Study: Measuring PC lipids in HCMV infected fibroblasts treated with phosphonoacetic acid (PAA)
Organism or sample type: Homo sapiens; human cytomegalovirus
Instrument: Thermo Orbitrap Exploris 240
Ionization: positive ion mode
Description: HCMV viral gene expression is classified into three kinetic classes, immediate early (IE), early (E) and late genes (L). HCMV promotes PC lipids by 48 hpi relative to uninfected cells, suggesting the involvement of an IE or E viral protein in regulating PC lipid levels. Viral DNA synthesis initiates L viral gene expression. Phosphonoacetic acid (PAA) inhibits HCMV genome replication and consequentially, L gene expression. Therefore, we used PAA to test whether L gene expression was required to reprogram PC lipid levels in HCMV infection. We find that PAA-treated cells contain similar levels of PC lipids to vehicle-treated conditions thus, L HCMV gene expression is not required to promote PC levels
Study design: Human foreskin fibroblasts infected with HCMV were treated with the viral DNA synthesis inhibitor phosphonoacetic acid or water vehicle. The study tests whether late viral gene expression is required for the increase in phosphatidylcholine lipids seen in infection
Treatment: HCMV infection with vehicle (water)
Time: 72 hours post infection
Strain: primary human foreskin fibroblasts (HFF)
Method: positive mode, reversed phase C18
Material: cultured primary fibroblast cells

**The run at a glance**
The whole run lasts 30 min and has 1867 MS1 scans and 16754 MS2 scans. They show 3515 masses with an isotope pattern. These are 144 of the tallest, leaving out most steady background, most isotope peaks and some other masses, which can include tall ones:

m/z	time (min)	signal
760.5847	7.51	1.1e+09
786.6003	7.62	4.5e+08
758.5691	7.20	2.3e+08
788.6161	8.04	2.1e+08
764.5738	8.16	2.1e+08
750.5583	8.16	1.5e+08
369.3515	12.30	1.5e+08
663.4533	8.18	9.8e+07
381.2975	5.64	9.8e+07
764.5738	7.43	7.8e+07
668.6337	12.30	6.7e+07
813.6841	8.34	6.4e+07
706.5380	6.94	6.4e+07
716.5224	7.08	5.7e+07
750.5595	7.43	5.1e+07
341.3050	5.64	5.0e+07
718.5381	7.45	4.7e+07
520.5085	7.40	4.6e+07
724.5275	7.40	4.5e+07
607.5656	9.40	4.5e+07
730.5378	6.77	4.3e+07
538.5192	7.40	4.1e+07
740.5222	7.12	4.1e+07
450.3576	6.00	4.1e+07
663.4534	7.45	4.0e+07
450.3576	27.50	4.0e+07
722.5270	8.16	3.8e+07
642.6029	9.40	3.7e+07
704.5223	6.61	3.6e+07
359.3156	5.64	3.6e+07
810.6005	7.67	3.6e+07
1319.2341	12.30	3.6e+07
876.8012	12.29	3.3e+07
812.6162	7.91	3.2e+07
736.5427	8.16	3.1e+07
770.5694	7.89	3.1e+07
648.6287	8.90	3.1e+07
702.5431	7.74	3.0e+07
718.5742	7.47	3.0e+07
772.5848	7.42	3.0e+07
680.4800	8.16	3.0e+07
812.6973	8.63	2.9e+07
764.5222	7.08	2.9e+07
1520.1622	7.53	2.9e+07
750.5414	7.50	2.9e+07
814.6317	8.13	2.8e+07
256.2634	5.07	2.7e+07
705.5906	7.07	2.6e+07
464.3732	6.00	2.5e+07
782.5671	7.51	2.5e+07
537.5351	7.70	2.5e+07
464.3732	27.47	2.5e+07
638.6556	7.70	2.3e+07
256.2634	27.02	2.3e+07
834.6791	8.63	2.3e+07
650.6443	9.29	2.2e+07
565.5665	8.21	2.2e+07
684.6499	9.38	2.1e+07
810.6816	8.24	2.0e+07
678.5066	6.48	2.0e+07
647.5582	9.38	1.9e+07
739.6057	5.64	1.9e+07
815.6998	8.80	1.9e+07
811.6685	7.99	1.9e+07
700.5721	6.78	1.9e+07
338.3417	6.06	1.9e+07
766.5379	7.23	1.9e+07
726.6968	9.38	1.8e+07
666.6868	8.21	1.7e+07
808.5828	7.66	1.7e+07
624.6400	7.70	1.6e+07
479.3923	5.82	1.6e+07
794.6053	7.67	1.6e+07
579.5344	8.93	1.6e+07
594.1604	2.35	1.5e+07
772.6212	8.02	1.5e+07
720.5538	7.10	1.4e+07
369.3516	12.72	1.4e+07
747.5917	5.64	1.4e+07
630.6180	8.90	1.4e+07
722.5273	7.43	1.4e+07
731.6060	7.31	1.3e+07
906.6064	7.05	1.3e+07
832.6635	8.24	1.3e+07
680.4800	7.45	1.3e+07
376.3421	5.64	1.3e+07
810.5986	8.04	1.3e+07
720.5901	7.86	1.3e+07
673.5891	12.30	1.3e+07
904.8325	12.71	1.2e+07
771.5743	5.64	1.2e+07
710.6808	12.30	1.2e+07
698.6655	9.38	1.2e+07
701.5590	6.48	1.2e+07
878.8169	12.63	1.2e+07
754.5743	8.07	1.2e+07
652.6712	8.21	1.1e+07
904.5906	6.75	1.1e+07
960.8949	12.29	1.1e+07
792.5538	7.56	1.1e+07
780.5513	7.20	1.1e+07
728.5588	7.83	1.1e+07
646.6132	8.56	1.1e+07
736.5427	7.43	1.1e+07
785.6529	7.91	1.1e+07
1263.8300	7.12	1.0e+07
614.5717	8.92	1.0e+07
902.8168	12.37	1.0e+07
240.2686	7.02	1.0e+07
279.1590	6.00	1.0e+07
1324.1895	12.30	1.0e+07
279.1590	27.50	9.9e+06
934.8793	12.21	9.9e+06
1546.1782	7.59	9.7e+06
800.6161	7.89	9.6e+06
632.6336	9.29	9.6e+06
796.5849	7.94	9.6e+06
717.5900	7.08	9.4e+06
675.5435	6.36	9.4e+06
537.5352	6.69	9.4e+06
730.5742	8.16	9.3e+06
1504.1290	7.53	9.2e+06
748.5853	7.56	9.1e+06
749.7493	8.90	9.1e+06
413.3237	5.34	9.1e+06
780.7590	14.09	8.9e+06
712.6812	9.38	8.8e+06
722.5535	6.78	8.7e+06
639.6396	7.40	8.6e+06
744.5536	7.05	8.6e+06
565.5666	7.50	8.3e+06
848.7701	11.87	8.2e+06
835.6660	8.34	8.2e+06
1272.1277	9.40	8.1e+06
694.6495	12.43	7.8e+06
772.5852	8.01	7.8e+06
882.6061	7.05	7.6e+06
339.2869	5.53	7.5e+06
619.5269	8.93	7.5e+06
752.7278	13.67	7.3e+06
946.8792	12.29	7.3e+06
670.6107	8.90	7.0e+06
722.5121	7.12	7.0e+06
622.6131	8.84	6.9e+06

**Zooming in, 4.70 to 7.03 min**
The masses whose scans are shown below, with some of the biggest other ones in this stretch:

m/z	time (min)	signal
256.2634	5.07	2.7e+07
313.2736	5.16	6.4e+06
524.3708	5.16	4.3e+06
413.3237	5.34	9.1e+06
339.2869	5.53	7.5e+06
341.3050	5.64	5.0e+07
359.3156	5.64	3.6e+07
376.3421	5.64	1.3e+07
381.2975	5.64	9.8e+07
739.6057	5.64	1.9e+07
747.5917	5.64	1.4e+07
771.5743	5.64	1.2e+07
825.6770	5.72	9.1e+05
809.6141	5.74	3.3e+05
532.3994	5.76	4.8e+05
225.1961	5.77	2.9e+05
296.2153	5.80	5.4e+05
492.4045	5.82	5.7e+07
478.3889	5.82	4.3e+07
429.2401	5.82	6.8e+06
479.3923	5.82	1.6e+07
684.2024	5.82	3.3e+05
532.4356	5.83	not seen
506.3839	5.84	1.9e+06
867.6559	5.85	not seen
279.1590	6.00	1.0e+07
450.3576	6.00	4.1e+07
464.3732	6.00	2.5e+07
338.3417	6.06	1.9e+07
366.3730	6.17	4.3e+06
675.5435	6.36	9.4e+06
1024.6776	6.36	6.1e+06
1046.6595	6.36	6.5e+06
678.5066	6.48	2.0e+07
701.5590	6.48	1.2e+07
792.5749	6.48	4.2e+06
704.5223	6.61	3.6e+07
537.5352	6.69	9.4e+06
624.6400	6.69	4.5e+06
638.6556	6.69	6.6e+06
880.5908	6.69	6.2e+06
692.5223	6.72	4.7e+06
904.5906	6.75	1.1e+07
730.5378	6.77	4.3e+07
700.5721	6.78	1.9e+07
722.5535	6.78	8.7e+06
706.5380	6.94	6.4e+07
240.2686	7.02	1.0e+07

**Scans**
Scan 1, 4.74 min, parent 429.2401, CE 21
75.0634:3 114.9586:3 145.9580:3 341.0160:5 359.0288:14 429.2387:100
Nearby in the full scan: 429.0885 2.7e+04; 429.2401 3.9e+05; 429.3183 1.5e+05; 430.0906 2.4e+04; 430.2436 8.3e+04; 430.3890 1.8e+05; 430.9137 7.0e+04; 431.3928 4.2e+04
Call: Likely siloxane background ion. This scan alone may not settle the call.

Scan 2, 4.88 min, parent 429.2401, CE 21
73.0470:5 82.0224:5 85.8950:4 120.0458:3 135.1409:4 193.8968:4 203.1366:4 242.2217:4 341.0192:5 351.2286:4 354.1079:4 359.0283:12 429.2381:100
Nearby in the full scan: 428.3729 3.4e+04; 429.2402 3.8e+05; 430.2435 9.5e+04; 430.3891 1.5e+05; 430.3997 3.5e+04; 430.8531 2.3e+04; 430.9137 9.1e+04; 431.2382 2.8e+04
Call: Likely siloxane background ion. This scan alone may not settle the call.

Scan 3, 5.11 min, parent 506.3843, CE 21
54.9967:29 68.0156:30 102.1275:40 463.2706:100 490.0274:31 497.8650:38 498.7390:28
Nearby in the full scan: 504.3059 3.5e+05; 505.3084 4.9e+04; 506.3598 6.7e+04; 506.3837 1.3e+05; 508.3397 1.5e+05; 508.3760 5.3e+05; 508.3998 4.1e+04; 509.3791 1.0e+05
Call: Ion formula probably C30H52NO5+. This scan alone may not settle the call.

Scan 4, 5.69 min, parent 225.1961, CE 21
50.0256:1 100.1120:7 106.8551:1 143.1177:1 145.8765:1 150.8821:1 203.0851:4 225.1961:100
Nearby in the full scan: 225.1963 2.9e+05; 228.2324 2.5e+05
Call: [M+H]+ of C13H24N2O; best candidate, uncertain: Dicyclohexylurea, O=C(NC1CCCCC1)NC1CCCCC1.
Ranked candidates for C13H24N2O [M+H]+:
- Dicyclohexylurea, O=C(NC1CCCCC1)NC1CCCCC1: 66%
- other: 34%
Annotated peaks:
- m/z 100.1120 C6H14N+
- m/z 143.1177 C7H15N2O+ loss of C6H10
- m/z 225.1961 precursor

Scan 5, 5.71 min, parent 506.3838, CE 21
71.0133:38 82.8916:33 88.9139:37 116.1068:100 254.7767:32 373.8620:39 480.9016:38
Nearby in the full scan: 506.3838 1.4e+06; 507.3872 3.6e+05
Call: Ion formula probably C30H52NO5+. Much of the strong signal is not assigned to this ion.

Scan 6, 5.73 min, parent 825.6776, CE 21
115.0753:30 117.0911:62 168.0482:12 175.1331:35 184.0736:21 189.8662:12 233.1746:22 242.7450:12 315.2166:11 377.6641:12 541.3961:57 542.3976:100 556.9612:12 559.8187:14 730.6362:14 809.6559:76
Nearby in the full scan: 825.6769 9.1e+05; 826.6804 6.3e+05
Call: No annotation.

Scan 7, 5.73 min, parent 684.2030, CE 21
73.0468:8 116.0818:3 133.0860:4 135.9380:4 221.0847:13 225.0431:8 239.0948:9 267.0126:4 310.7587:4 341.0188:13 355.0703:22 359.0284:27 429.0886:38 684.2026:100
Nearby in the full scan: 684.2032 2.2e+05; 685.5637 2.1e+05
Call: Likely siloxane background ion.

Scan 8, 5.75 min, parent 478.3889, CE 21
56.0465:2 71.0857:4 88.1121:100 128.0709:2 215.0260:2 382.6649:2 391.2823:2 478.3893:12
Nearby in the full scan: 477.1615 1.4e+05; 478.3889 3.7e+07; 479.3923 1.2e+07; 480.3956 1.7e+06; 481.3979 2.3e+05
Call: Ion formula probably C29H52NO4+.
Annotated peaks:
- m/z 71.0857 C5H11+
- m/z 88.1121 C5H14N+
- m/z 478.3893 precursor

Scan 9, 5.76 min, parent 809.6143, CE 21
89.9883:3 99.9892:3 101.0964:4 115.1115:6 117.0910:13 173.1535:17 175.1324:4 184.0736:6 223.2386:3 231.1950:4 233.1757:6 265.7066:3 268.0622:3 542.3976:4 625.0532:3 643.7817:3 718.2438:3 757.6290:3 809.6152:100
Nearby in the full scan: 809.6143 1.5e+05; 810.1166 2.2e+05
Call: Unknown. The spectrum may be mixed.

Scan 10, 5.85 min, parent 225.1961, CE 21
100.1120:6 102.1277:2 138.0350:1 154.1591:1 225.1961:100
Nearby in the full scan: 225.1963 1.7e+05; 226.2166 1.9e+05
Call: Ion C13H25N2O+, likely [M+H]+ of C13H24N2O; structure open.
Ranked candidates for C13H24N2O [M+H]+:
- Dicyclohexylurea, O=C(NC1CCCCC1)NC1CCCCC1: 36%
- other: 64%
Annotated peaks:
- m/z 100.1120 C6H14N+
- m/z 102.1277 C6H16N+
- m/z 154.1591 C10H20N+ loss of C3H5NO
- m/z 225.1961 precursor

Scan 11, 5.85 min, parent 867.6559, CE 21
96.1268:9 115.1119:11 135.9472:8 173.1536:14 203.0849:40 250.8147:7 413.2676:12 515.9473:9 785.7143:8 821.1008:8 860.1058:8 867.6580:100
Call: Not annotated.

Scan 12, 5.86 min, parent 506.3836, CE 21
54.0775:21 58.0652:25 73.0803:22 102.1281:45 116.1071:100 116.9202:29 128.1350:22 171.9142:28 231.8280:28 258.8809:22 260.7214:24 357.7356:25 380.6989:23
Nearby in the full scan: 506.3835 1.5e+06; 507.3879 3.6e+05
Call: Ion formula probably C30H52NO5+. This scan alone may not settle the call. Much of the strong signal is not assigned to this ion.

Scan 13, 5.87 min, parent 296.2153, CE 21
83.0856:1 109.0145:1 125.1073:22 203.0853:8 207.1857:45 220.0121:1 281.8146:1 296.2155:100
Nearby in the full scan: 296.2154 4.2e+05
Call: Formula candidates: C16H30N3S+, score 0.71. The first would be C16H29N3S as [M+H]+. Assuming C16H30N3S+: fragments: 207.1857 C13H23N2+, 125.1073 C7H13N2+.

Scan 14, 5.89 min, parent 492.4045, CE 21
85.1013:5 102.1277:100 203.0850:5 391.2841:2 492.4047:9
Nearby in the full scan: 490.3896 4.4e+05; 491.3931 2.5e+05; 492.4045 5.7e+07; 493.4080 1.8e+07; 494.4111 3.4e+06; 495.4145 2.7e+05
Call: [M+H]+ of C30H53NO4; best candidate, uncertain: CCCCCCNC(=O)CCC(C)C1CCC2C3C(O)CC4CC(O)CCC4(C)C3CC(O)C12C.
Ranked candidates for C30H53NO4 [M+H]+:
- CCCCCCNC(=O)CCC(C)C1CCC2C3C(O)CC4CC(O)CCC4(C)C3CC(O)C12C: 51%
- CCCCCCNC(=O)CCC(C)C1CCC2C3C(O)C(O)C4CC(O)CCC4(C)C3CCC12C (in silico): 4%
- other: 45%
Annotated peaks:
- m/z 85.1013 C6H13+
- m/z 102.1277 C6H16N+
- m/z 492.4047 precursor

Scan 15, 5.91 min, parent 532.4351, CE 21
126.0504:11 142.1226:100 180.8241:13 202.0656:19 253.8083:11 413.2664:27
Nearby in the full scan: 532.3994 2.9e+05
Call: Formula candidates: C33H58NO4+, score 0.37.

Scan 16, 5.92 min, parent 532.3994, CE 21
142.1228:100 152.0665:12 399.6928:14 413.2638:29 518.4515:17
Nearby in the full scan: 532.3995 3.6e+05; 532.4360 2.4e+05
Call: Formula candidates: C32H54NO5+, score 0.20.

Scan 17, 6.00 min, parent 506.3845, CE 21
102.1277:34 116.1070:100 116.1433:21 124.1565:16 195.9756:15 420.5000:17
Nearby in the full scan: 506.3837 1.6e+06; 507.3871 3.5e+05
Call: Ion formula C30H52NO5+; adduct and structure open. Likely class: Steroids and steroid derivatives.
Annotated peaks:
- m/z 102.1277 C6H16N+
- m/z 116.1070 C6H14NO+
- m/z 116.1433 C7H18N+

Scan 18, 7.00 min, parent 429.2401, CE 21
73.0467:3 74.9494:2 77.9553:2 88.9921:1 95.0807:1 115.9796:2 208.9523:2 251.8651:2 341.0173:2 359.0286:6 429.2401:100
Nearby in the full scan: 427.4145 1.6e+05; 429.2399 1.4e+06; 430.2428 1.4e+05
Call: Likely siloxane background ion. This scan alone may not settle the call.

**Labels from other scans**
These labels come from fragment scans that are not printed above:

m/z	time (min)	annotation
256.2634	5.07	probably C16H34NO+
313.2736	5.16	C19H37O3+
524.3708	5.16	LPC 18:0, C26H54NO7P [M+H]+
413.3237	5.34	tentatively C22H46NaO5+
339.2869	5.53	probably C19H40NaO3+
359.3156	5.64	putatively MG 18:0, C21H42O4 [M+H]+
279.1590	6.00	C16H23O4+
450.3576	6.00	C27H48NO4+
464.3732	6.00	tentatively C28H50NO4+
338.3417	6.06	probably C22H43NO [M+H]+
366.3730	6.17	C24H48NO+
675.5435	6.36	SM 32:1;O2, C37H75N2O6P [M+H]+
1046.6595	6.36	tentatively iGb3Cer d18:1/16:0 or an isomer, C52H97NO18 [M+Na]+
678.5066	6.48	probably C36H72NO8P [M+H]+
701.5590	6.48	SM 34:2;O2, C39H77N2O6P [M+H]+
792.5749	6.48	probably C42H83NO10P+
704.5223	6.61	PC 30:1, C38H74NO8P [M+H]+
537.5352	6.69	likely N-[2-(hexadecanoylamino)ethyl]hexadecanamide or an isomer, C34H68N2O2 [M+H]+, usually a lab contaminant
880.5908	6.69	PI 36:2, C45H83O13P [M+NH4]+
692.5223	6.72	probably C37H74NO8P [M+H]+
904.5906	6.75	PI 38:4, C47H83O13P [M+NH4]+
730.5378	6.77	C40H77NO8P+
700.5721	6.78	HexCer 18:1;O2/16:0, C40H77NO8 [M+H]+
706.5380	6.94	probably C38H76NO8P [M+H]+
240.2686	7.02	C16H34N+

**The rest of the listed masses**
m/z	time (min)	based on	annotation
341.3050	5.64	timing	probably [M+H-H2O]+ of the molecule that gives 359.3156 (putatively MG 18:0)
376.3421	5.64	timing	probably [M+NH4]+ of the molecule that gives 359.3156 (putatively MG 18:0)
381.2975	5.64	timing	probably [M+Na]+ of the molecule that gives 359.3156 (putatively MG 18:0)
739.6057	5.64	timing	probably [2M+Na]+ of the molecule that gives 359.3156 (putatively MG 18:0)
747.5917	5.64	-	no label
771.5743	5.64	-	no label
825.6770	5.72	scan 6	no label
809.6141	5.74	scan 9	no label
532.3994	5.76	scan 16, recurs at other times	no label (perhaps background, or a peak's tail)
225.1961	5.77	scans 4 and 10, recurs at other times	tentatively Dicyclohexylurea, C13H24N2O [M+H]+, usually a lab contaminant (perhaps background, or a peak's tail)
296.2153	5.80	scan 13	no label
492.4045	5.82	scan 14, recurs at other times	tentatively CCCCCCNC(=O)CCC(C)C1CCC2C3C(O)CC4CC(O)CCC4(C)C3CC(O)C12C, C30H53NO4 [M+H]+ (perhaps background, or a peak's tail)
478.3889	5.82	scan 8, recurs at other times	tentatively C29H52NO4+ (perhaps background, or a peak's tail)
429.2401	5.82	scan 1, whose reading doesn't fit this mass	no label
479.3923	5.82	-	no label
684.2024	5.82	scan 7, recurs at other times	probably a siloxane background ion (perhaps background, or a peak's tail)
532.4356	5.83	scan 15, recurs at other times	no label (perhaps background, or a peak's tail)
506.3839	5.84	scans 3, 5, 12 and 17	tentatively C30H52NO5+
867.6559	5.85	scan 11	no label
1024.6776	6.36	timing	probably [M+H]+ of the molecule that gives 1046.6595 (tentatively iGb3Cer d18:1/16:0 or an isomer)
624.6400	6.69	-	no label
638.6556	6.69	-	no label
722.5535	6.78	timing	probably [M+Na]+ of the molecule that gives 700.5721 (HexCer 18:1;O2/16:0)

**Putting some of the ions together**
- At 5.64 min, 5 masses probably come from one molecule, putatively MG 18:0 (C21H42O4): 359.3156 [M+H]+, 381.2975 [M+Na]+, 376.3421 [M+NH4]+, 341.3050 [M+H-H2O]+ and 739.6057 [2M+Na]+.
- At 6.36 min, 2 masses probably come from one molecule, tentatively iGb3Cer d18:1/16:0 or an isomer (C52H97NO18): 1046.6595 [M+Na]+ and 1024.6776 [M+H]+.
- At 6.78 min, 2 masses probably come from one molecule, HexCer 18:1;O2/16:0 (C40H77NO8): 700.5721 [M+H]+ and 722.5535 [M+Na]+.